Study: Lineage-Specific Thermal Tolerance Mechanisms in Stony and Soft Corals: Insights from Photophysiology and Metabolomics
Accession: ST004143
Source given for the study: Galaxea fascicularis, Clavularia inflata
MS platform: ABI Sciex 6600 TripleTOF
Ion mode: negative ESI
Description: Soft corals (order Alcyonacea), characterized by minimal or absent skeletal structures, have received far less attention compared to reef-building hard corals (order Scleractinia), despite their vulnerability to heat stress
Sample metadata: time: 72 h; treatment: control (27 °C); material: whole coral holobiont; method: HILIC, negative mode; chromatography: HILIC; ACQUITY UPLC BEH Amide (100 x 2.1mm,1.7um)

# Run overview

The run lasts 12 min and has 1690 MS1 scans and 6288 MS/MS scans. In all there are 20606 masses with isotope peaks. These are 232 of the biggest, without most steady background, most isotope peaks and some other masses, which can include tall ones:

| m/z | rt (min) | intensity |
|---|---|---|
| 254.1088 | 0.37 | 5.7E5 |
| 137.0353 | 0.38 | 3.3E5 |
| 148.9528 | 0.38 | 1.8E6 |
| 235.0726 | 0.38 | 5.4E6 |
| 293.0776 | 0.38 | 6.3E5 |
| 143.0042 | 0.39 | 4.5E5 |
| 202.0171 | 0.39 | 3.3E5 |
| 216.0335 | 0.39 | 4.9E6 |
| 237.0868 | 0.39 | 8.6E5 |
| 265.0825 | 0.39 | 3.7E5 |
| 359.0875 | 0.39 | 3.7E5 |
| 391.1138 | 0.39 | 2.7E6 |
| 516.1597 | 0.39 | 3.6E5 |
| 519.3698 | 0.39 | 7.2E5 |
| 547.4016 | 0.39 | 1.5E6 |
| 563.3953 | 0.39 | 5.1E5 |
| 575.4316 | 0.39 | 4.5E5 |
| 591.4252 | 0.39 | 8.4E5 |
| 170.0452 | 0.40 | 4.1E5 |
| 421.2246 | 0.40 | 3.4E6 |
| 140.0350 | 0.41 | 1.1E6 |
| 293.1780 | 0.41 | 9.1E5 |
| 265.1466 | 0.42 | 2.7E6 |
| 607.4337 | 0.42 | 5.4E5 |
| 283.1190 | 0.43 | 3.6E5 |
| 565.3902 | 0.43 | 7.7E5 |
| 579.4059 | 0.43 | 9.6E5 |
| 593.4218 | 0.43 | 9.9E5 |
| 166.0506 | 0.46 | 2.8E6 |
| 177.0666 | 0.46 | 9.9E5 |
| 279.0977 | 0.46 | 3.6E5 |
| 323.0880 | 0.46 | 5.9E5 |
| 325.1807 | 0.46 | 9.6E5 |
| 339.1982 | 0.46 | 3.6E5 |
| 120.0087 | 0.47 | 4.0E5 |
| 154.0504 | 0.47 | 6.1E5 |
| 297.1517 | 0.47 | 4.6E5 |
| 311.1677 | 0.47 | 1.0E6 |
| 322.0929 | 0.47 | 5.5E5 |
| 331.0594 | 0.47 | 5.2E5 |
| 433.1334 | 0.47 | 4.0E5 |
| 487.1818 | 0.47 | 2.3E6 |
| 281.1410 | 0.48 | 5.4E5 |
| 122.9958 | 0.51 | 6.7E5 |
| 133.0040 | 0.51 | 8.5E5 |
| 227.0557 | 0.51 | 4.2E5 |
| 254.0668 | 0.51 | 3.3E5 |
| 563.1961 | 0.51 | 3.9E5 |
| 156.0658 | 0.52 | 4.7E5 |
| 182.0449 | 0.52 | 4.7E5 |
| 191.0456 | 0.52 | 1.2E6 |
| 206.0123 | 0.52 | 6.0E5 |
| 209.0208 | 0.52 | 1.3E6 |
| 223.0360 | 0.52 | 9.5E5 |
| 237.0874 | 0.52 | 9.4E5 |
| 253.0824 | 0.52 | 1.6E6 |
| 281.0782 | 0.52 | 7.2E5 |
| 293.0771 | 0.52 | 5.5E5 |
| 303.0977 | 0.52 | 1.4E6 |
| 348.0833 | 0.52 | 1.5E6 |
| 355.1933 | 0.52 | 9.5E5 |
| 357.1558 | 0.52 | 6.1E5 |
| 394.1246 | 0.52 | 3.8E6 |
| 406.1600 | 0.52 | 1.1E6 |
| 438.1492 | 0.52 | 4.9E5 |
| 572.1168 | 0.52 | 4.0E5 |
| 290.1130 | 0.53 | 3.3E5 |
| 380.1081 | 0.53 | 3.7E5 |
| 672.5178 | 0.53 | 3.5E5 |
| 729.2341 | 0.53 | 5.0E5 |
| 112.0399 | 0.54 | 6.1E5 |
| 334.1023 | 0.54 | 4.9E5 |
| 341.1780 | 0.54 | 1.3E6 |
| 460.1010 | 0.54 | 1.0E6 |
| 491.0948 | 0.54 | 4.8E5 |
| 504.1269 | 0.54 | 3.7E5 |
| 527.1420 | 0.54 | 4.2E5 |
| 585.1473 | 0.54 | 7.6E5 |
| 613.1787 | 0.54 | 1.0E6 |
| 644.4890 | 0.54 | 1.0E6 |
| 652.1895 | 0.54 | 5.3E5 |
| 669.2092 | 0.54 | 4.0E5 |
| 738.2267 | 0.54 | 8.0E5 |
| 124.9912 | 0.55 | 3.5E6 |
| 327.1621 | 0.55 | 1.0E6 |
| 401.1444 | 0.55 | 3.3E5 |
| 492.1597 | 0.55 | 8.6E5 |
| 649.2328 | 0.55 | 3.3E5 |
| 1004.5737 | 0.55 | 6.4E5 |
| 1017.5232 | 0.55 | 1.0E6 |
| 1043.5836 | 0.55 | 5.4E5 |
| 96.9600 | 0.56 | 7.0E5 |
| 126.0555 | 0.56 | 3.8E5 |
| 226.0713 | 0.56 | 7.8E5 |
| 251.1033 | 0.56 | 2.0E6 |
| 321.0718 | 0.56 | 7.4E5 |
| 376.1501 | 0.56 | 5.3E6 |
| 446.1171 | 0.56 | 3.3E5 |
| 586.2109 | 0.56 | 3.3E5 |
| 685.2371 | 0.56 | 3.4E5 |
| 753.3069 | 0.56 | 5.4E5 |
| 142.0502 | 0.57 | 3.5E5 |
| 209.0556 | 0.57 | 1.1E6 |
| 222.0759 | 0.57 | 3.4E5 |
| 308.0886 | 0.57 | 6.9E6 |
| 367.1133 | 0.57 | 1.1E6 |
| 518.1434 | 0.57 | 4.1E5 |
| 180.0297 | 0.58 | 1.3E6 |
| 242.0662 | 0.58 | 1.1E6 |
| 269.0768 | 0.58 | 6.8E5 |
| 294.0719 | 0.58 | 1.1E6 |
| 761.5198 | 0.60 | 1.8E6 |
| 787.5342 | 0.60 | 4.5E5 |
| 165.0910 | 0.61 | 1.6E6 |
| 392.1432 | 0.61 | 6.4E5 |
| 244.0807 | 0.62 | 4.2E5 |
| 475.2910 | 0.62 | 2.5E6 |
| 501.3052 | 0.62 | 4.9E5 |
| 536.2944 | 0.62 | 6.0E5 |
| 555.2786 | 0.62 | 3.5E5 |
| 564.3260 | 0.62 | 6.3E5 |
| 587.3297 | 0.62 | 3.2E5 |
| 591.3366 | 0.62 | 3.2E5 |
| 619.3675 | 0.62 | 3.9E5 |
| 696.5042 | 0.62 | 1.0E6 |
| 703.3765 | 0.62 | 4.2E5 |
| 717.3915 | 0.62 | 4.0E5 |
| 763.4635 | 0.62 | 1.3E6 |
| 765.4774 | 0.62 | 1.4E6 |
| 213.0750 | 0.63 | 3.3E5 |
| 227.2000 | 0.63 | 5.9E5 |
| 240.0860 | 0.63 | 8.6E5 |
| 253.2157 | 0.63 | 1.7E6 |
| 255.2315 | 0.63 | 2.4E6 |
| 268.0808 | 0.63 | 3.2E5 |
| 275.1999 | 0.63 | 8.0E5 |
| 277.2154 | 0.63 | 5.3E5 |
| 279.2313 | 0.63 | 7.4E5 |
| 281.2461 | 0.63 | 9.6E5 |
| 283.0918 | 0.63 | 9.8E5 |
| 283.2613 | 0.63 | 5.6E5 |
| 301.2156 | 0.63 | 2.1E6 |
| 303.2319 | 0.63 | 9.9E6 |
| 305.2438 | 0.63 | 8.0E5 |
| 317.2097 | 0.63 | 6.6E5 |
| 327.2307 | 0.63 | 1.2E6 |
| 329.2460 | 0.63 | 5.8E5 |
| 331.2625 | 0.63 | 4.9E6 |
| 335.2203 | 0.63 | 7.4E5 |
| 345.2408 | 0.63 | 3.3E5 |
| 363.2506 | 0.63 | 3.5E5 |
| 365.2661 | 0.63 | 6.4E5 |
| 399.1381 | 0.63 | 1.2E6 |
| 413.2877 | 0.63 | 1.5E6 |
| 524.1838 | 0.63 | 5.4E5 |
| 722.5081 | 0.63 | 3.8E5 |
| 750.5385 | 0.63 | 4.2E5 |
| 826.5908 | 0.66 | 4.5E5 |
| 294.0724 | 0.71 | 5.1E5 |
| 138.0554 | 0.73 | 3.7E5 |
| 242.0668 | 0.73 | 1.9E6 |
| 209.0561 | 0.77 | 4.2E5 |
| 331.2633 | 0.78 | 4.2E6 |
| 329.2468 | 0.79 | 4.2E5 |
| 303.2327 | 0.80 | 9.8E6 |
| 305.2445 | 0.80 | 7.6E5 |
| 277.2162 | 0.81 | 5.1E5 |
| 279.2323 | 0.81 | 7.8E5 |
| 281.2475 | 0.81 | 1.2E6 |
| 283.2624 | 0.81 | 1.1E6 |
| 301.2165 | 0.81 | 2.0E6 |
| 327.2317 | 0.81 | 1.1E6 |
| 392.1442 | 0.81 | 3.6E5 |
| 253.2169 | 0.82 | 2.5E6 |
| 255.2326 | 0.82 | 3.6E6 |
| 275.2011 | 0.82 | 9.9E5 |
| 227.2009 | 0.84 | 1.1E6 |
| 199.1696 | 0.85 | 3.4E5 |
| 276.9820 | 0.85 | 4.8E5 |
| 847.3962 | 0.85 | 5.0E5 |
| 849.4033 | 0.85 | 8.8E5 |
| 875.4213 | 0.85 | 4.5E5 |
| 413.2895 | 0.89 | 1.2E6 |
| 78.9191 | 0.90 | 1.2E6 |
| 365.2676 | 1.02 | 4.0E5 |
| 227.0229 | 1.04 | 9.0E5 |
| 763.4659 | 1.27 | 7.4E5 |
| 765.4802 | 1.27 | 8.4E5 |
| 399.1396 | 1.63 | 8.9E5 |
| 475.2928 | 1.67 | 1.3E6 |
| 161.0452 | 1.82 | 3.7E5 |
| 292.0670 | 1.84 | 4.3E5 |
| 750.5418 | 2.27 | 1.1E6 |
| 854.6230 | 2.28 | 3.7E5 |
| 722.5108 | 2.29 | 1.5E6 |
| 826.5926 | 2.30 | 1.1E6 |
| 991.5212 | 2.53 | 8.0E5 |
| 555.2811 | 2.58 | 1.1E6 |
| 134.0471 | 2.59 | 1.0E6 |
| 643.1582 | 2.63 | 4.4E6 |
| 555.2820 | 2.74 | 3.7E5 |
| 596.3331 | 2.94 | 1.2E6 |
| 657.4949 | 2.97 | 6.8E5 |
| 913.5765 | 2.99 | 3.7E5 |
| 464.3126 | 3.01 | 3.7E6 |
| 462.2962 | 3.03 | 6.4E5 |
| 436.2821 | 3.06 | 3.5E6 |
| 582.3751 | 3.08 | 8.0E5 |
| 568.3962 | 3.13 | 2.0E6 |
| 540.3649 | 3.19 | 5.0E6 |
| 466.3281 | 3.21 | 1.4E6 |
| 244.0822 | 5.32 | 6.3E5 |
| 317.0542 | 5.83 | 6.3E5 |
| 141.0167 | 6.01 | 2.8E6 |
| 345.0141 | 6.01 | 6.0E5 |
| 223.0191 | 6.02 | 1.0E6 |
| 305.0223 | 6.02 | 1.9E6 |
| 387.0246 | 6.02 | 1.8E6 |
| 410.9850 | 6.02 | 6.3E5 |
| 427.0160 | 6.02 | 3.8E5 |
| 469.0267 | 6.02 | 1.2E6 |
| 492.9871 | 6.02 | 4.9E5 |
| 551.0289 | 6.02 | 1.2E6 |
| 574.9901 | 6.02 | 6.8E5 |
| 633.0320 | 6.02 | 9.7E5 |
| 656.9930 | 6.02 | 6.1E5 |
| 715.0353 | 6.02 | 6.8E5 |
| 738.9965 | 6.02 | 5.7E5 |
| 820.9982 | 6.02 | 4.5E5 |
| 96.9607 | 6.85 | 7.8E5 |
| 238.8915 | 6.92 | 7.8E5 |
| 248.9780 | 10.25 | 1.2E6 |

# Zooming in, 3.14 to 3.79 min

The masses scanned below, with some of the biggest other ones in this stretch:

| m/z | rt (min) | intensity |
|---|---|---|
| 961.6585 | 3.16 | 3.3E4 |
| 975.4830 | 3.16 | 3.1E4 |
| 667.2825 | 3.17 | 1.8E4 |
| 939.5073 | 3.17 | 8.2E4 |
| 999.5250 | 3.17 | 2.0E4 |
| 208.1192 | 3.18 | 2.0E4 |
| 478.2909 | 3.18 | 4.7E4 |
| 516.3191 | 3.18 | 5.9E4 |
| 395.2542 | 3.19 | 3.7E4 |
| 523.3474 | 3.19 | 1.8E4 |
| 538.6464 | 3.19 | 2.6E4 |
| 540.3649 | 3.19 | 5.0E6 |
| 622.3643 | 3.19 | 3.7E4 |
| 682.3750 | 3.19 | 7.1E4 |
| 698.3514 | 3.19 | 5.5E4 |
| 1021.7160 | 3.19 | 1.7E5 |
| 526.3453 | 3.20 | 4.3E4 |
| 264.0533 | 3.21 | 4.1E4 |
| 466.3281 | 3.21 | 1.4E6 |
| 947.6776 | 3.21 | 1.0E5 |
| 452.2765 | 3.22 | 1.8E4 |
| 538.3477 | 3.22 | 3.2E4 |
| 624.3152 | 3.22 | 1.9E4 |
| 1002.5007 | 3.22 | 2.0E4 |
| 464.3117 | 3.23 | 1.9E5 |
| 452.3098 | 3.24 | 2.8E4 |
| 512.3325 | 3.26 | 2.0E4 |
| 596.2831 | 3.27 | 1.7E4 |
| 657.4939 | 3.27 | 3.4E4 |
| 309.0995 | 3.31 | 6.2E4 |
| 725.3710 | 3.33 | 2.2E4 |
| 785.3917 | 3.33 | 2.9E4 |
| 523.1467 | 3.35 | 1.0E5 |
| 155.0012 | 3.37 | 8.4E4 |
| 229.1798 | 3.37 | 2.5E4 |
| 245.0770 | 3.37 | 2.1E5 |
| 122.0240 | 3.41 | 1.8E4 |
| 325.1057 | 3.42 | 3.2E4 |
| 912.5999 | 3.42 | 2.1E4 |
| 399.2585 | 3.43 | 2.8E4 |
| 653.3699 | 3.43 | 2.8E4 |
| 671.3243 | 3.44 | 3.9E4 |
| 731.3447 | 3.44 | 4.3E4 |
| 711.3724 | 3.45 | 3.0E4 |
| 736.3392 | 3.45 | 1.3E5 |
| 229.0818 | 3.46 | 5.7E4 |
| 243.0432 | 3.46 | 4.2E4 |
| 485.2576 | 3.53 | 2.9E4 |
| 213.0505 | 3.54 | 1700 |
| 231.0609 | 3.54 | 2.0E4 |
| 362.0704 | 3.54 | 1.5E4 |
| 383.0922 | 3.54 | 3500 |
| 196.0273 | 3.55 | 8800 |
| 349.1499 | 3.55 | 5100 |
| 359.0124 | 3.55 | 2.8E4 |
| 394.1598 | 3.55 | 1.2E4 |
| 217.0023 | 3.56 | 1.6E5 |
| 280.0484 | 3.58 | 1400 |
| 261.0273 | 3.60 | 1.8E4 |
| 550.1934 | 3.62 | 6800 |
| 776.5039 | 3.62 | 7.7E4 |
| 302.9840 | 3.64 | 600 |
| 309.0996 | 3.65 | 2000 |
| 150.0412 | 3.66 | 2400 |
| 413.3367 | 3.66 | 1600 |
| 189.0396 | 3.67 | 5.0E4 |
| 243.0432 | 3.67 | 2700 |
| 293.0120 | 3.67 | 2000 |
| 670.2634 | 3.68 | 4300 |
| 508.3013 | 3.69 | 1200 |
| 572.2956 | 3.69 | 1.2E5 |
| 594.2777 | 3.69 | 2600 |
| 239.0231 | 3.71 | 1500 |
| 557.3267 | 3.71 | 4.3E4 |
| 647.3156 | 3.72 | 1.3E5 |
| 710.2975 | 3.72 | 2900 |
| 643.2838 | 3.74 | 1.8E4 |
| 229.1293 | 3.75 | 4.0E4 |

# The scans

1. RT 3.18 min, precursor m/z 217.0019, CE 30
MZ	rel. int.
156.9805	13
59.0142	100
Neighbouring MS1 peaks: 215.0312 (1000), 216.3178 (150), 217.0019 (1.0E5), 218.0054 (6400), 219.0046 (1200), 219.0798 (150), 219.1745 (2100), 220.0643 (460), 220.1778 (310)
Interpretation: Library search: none. Candidate ion formulas, none certain: C4H11O6P2-, score 0.38; C6H6N2O5P-, score 0.20. Mass differences fit C2H4O2 to 156.9805. Small ions: 59.0142 C2H3O2-.

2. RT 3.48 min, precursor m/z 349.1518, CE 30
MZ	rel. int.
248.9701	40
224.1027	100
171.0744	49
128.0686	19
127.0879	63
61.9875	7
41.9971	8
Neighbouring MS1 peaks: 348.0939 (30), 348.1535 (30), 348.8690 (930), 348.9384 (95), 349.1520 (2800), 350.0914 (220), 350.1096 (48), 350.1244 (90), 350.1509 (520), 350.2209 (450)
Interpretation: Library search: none. Candidate ion formulas, none certain: C16H21N4O5-, score 0.25.

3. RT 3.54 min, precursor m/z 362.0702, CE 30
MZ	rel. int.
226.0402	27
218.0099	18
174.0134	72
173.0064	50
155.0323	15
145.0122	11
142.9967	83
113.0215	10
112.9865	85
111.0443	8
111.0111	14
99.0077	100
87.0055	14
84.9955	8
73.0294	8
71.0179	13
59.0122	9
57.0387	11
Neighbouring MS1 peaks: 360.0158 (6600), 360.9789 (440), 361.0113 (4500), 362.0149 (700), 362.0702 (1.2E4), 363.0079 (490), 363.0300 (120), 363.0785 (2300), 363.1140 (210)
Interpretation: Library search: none. Formula: undetermined. Small ions: 142.9967 C5H3O5-, 73.0294 C3H5O2-, 59.0122 C2H3O2-.

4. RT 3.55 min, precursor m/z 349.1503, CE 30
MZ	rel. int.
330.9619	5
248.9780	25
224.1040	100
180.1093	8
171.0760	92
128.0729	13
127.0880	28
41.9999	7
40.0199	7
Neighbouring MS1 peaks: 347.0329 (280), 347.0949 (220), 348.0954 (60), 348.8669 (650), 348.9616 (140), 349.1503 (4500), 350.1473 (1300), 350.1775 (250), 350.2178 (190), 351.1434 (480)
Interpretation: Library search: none. Candidate ion formulas, none certain: C16H21N4O5-, score 0.28. Small ions: 40.0199 C2H2N-.

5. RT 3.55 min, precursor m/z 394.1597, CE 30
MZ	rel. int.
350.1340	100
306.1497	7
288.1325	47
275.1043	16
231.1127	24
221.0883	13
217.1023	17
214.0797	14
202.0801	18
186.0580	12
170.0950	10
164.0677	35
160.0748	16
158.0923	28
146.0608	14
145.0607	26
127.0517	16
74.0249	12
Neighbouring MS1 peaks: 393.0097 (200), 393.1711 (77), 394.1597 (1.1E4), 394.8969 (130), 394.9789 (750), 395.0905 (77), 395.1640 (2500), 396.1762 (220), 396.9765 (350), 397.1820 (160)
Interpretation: C18H24N3O7-; most likely C18H25N3O7 as [M-H]-. No structure assigned. Confidence 0.96.
Chance of each structure for C18H25N3O7 [M-H]-: Glu-Phe-Thr, CC(O)C(NC(=O)C(Cc1ccccc1)NC(=O)C(N)CCC(=O)O)C(=O)O, p=0.20; something else, p=0.80
Peak formulas, by exact mass: 350.1340 C16H20N3O6- (loss of C2H4O); 275.1043 C14H15N2O4-; 231.1127 C13H15N2O2-; 217.1023 C17H13-; 186.0580 C11H8NO2-; 164.0677 C4H10N3O4-; 160.0748 C10H10NO-; 158.0923 C6H12N3O2-; 146.0608 C9H8NO-; 145.0607 C5H9N2O3-; 127.0517 C5H7N2O2-; 74.0249 C2H4NO2-

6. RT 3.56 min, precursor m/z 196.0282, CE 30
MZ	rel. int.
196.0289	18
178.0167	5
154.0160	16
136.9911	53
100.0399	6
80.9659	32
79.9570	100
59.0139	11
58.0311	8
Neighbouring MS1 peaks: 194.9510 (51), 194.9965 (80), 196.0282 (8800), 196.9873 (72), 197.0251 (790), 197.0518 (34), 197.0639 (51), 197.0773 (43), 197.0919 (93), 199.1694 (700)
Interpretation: C5H10NO5S-; most likely C5H11NO5S as [M-H]-. No structure assigned. Confidence 0.99. Likely class: Organic sulfonic acids and derivatives.
Chance of each structure for C5H11NO5S [M-H]-: CC(=O)NC(CO)CS(=O)(=O)O (in silico), p=0.06; 3-[acetyl(hydroxy)amino]propane-1-sulfonic acid, CC(=O)N(O)CCCS(=O)(=O)O, p=0.05; something else, p=0.89
Peak formulas, by exact mass: 196.0289 C5H10NO5S- precursor; 178.0167 C5H8NO4S- (loss of H2O); 154.0160 C3H8NO4S- (loss of C2H2O); 136.9911 C3H5O4S- (loss of C2H5NO); 100.0399 C4H6NO2- (loss of CH4O3S); 80.9659 HO3S-; 59.0139 C2H3O2-; 58.0311 C2H4NO-

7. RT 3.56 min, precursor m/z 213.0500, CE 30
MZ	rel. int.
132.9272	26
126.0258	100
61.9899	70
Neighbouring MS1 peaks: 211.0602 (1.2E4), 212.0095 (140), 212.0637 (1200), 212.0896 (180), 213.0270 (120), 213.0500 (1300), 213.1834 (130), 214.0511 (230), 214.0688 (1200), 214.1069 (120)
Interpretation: Best ion formula, uncertain: C8H9N2O5-. This ion alone may not settle the call. Some main peaks are unassigned, so the spectrum may be mixed.

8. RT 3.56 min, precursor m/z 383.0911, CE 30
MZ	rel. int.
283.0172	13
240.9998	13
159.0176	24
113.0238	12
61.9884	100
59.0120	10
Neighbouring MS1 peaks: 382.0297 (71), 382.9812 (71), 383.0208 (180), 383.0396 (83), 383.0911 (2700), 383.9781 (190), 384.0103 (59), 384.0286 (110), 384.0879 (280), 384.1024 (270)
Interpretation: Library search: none. Candidate ion formulas, none certain: C12H19N2O12-, score 0.16. Small ions: 59.0120 C2H3O2-.

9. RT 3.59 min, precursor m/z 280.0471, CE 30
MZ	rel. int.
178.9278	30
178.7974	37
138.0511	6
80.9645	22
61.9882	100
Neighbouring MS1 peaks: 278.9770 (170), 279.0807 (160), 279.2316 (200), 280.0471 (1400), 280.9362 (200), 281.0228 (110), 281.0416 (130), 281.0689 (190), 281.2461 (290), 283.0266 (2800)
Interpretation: Best ion formula, uncertain: C9H14NO7S-. This scan alone may not settle the call. Confidence 0.83.
Peak formulas, by exact mass: 80.9645 HO3S-

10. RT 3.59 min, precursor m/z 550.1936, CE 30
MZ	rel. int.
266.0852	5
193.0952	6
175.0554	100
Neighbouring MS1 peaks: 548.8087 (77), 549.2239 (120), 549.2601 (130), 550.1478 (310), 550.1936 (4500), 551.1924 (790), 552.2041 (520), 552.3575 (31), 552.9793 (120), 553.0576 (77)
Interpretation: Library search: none. Candidate ion formulas, none certain: C23H36NO12S-, score 0.13.

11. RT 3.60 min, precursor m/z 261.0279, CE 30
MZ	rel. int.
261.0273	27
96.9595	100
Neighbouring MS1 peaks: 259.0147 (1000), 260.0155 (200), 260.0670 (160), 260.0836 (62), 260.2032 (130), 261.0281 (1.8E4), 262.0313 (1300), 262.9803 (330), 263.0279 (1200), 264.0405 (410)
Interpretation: C6H13O9S-; most likely C6H14O9S as [M-H]-. No structure assigned. Confidence 1.00. Likely class: Organic sulfuric acids and derivatives.
Chance of each structure for C6H14O9S [M-H]-: O=S(=O)(O)OCC(O)C(O)C(O)C(O)CO (in silico), p=0.11; something else, p=0.89
Peak formulas, by exact mass: 261.0273 C6H13O9S- precursor; 96.9595 HO4S-

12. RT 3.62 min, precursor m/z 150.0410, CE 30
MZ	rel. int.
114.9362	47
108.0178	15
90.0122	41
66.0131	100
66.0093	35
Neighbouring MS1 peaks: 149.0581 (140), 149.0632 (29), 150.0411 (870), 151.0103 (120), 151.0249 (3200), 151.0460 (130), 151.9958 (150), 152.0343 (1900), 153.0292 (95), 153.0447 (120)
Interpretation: Best ion formula, uncertain: C5H4N5O-. Some main peaks are unassigned, so the spectrum may be mixed.

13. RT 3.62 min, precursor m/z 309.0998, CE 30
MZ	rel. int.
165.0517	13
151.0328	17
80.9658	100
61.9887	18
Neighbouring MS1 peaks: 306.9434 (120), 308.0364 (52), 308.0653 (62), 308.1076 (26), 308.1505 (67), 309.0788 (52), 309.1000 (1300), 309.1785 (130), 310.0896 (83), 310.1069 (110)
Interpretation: Best ion formula, uncertain: C12H21O7S-. Confidence 0.51.
Peak formulas, by exact mass: 80.9658 HO3S-

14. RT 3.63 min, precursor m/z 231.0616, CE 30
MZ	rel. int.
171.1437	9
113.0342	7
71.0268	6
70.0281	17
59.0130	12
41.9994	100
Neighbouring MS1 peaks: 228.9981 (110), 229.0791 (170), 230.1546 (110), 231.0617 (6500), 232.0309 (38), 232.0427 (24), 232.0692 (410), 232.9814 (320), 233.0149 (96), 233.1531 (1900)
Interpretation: C8H11N2O6-; most likely C8H12N2O6 as [M-H]-. No structure assigned. Confidence 0.77. Likely class: Carboxylic acids and derivatives.
Peak formulas, by exact mass: 113.0342 C4H5N2O2-; 71.0268 C2H3N2O-; 70.0281 C3H4NO-; 59.0130 C2H3O2-; 41.9994 CNO-

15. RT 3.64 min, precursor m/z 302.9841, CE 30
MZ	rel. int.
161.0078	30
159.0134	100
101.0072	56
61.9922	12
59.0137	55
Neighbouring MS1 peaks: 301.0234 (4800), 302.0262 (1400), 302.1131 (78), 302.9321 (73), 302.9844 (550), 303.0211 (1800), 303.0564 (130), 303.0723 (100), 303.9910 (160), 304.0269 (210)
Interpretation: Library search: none. Candidate ion formulas, none certain: C10H8ClN2O5S-, score 0.28. Small ions: 59.0137 C2H3O2-. The spectrum may be mixed.

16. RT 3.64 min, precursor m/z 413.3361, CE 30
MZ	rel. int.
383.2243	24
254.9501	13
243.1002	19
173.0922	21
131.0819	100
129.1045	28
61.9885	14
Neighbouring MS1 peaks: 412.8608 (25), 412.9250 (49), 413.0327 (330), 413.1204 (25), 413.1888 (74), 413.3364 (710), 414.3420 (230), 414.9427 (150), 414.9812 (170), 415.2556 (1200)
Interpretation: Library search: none. Candidate ion formulas, none certain: C23H45N2O4-, score 0.63. Assuming C23H45N2O4-: fragments: 173.0922 C7H13N2O3-, 131.0819 C5H11N2O2-, 129.1045 C6H13N2O-.

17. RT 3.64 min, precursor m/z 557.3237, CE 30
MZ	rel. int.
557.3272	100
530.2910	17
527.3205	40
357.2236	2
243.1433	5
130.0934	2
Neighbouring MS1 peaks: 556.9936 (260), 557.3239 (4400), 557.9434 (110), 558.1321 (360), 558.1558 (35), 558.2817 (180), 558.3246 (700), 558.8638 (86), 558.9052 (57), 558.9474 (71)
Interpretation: C25H45N6O8-; most likely C25H46N6O8 as [M-H]-. No structure assigned. Confidence 0.77.
Peak formulas, by exact mass: 557.3272 C25H45N6O8- precursor; 527.3205 C24H43N6O7- (loss of CH2O)

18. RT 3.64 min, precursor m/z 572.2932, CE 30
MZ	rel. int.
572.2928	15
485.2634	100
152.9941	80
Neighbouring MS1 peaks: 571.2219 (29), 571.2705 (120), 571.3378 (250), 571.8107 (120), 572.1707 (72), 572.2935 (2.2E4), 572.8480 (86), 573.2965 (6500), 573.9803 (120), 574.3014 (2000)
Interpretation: Tentatively the lipid LPS 22:4 (C28H48NO9P, [M-H]-). Confidence 0.55.
Peak formulas, by exact mass: 572.2928 C28H47NO9P- precursor; 485.2634 C25H42O7P- (loss of C3H5NO2); 152.9941 C3H6O5P-

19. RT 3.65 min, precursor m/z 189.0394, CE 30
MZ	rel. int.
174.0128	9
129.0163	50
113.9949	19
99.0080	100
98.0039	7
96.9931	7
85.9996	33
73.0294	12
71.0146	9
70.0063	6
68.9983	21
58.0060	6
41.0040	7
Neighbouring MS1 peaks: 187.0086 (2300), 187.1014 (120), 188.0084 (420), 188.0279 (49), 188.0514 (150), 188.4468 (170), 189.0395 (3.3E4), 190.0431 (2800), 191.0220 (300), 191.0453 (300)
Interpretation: The ion is C7H9O6-. Confidence 0.91.
Peak formulas, by exact mass: 99.0080 C4H3O3- (loss of C3H6O3); 96.9931 C4HO3- (loss of C3H8O3); 73.0294 C3H5O2-; 71.0146 C3H3O2-; 68.9983 C3HO2-; 41.0040 C2HO-

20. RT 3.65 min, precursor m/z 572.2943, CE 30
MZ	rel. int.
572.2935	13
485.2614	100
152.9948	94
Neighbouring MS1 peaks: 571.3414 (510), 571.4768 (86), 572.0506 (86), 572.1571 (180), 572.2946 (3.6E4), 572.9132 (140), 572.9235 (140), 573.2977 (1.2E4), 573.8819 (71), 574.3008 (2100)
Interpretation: The ion is C28H47NO9P-.

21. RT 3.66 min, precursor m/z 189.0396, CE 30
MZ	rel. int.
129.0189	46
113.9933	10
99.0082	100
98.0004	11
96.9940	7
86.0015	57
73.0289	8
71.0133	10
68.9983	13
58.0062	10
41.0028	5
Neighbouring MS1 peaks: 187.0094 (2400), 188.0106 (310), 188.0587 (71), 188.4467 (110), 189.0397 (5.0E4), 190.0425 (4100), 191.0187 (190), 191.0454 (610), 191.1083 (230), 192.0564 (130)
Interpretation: The ion is C7H9O6-. Confidence 0.91.
Peak formulas, by exact mass: 129.0189 C5H5O4- (loss of C2H4O2); 99.0082 C4H3O3- (loss of C3H6O3); 96.9940 C4HO3- (loss of C3H8O3); 73.0289 C3H5O2-; 71.0133 C3H3O2-; 68.9983 C3HO2-; 41.0028 C2HO-

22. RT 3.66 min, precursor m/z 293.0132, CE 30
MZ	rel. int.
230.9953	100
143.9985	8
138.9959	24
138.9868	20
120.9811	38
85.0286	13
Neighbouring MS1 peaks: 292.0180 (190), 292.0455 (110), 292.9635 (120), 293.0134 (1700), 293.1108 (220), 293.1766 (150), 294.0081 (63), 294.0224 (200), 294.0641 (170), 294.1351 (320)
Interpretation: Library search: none. Candidate ion formulas, none certain: C13H10ClN2O2S-, score 0.47.

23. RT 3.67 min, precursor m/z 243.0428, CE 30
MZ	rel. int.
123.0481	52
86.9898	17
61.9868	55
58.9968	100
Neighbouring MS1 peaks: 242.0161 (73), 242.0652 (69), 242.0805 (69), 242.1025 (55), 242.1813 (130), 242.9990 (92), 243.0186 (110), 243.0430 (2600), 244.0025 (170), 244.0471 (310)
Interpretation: The ion is C9H11N2O4S-. Confidence 0.93. Likely class: Carboxylic acids and derivatives. This scan alone may not settle the call.
Peak formulas, by exact mass: 86.9898 C3H3OS-; 58.9968 C2H3S-

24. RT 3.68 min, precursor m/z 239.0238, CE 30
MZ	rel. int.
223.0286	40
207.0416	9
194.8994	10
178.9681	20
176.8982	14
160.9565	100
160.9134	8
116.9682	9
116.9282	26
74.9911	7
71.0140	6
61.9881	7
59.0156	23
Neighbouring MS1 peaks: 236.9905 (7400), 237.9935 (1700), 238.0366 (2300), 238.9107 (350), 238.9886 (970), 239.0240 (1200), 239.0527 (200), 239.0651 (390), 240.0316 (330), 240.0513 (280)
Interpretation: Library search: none. Candidate ion formulas, none certain: C7H13O5P2-, score 0.20. Small ions: 71.0140 C3H3O2-, 59.0156 C2H3O2-. The spectrum may be mixed.

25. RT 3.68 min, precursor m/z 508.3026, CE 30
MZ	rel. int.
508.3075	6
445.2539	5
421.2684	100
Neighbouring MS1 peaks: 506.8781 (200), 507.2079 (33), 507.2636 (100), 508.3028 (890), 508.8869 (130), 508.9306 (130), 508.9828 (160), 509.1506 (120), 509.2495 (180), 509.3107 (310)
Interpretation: Best ion formula, uncertain: C24H47NO8P-.

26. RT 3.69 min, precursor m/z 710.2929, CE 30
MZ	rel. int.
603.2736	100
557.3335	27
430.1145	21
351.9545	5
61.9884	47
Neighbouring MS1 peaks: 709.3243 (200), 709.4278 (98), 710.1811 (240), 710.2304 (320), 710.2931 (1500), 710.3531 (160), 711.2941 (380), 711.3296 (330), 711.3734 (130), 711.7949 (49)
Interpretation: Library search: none. Candidate ion formulas, none certain: C34H49NO13P-, score 0.26.

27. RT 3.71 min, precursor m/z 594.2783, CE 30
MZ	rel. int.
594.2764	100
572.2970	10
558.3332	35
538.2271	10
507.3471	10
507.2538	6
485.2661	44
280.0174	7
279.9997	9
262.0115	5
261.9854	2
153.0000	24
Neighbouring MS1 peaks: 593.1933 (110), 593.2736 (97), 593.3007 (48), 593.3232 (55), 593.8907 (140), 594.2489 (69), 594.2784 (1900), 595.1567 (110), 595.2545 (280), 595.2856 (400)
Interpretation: Elutes with scan 18, and together they fit one molecule, C28H48NO9P, as [M-H]- there and [M+Na-2H]- here. Tentatively the lipid LPS 22:4 (C28H48NO9P, [M+Na-2H]-). This ion alone may not settle the call. Confidence 0.51.

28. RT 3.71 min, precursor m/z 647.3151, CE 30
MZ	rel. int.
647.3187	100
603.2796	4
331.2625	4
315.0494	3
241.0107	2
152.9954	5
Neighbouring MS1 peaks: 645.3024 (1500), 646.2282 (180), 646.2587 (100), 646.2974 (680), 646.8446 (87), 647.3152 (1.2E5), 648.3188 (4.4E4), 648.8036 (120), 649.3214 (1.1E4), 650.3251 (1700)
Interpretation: LPI 22:4, C31H53O12P, [M-H]-; lysophosphatidylinositol by its class-specific fragments.
Peak formulas, by exact mass: 647.3187 C31H52O12P- precursor; 331.2625 C22H35O2-; 241.0107 C6H10O8P-; 152.9954 C3H6O5P-

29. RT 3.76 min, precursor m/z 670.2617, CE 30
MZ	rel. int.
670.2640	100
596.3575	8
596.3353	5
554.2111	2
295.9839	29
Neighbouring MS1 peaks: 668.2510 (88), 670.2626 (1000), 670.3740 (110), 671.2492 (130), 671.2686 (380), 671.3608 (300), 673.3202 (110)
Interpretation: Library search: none. Candidate ion formulas, none certain: C38H40NO10-, score 0.22; C26H44N3O17-, score 0.15.

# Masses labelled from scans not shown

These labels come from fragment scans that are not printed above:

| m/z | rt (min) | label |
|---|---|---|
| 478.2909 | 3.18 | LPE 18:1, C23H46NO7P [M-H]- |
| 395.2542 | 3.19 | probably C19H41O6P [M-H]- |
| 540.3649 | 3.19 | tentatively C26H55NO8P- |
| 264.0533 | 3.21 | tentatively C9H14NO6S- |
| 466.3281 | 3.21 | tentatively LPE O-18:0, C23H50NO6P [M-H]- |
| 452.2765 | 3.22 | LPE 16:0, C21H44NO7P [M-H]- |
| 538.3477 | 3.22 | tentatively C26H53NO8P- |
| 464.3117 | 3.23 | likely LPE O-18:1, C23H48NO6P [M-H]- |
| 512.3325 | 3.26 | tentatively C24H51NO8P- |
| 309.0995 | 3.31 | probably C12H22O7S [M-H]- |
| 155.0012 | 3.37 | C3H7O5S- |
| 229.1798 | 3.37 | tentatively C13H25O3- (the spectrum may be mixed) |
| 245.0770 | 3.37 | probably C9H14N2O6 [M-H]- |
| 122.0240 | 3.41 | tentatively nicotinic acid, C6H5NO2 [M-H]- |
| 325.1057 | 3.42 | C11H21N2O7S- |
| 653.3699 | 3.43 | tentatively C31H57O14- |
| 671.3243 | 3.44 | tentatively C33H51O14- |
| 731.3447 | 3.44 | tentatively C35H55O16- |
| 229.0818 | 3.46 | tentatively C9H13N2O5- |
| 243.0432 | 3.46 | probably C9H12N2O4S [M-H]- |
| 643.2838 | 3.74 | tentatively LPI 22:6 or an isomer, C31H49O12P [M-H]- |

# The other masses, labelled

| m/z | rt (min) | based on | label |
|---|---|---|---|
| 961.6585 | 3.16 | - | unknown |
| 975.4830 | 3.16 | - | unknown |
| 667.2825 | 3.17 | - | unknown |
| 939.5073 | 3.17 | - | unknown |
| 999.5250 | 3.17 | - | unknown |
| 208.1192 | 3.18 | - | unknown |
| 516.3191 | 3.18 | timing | probably [M+Cl]- of the molecule that gives 540.3649 (tentatively C24H52NO6P) |
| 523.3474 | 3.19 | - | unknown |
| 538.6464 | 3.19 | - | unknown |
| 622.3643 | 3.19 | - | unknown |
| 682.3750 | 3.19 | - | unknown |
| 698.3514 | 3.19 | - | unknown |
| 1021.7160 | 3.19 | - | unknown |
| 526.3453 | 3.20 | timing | probably [M+CH3COO]- of the molecule that gives 466.3281 (tentatively LPE O-18:0) |
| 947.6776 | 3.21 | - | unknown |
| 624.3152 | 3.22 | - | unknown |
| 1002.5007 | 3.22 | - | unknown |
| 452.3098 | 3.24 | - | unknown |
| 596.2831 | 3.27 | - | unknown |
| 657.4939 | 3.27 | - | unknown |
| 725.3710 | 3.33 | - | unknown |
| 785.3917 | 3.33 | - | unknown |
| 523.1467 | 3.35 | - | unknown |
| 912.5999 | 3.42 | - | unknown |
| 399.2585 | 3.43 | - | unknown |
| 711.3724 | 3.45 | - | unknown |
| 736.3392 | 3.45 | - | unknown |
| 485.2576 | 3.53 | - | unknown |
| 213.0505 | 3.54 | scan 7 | tentatively C8H9N2O5- (the spectrum may be mixed) |
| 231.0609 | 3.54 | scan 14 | probably C8H12N2O6 [M-H]- |
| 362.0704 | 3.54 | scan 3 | unknown |
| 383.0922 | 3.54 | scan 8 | unknown |
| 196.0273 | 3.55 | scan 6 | probably C5H11NO5S [M-H]- |
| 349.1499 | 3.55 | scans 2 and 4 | unknown |
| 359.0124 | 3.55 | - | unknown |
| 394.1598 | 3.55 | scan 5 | probably C18H25N3O7 [M-H]- |
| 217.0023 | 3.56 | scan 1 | unknown |
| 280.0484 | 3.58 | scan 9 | tentatively C9H14NO7S- |
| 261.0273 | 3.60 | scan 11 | probably C6H14O9S [M-H]- |
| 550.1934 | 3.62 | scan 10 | unknown |
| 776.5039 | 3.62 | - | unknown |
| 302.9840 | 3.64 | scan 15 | unknown |
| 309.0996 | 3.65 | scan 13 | tentatively C12H21O7S- |
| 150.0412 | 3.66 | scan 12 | tentatively C5H4N5O- (the spectrum may be mixed) |
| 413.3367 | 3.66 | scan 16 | unknown |
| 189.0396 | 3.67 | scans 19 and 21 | C7H9O6- |
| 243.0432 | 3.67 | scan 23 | probably C9H11N2O4S- |
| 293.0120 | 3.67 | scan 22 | unknown |
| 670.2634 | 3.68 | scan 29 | unknown |
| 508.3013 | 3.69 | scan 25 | tentatively C24H47NO8P- |
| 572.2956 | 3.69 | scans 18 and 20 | tentatively LPS 22:4, C28H48NO9P [M-H]- |
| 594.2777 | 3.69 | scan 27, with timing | probably [M+Na-2H]- of the molecule that gives 572.2956 (tentatively LPS 22:4) |
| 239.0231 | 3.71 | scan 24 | unknown |
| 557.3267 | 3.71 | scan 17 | probably C25H46N6O8 [M-H]- |
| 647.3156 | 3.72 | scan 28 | LPI 22:4, C31H53O12P [M-H]- |
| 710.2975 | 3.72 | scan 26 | unknown |
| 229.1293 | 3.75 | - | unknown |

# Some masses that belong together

- At 3.19 min, 2 masses probably come from one molecule, C24H52NO6P: 540.3649 [M+CH3COO]- and 516.3191 [M+Cl]-.
- At 3.21 min, 2 masses probably come from one molecule, tentatively LPE O-18:0 (C23H50NO6P): 466.3281 [M-H]- and 526.3453 [M+CH3COO]-.
- At 3.69 min, 2 masses probably come from one molecule, tentatively LPS 22:4 (C28H48NO9P): 572.2956 [M-H]- and 594.2777 [M+Na-2H]-.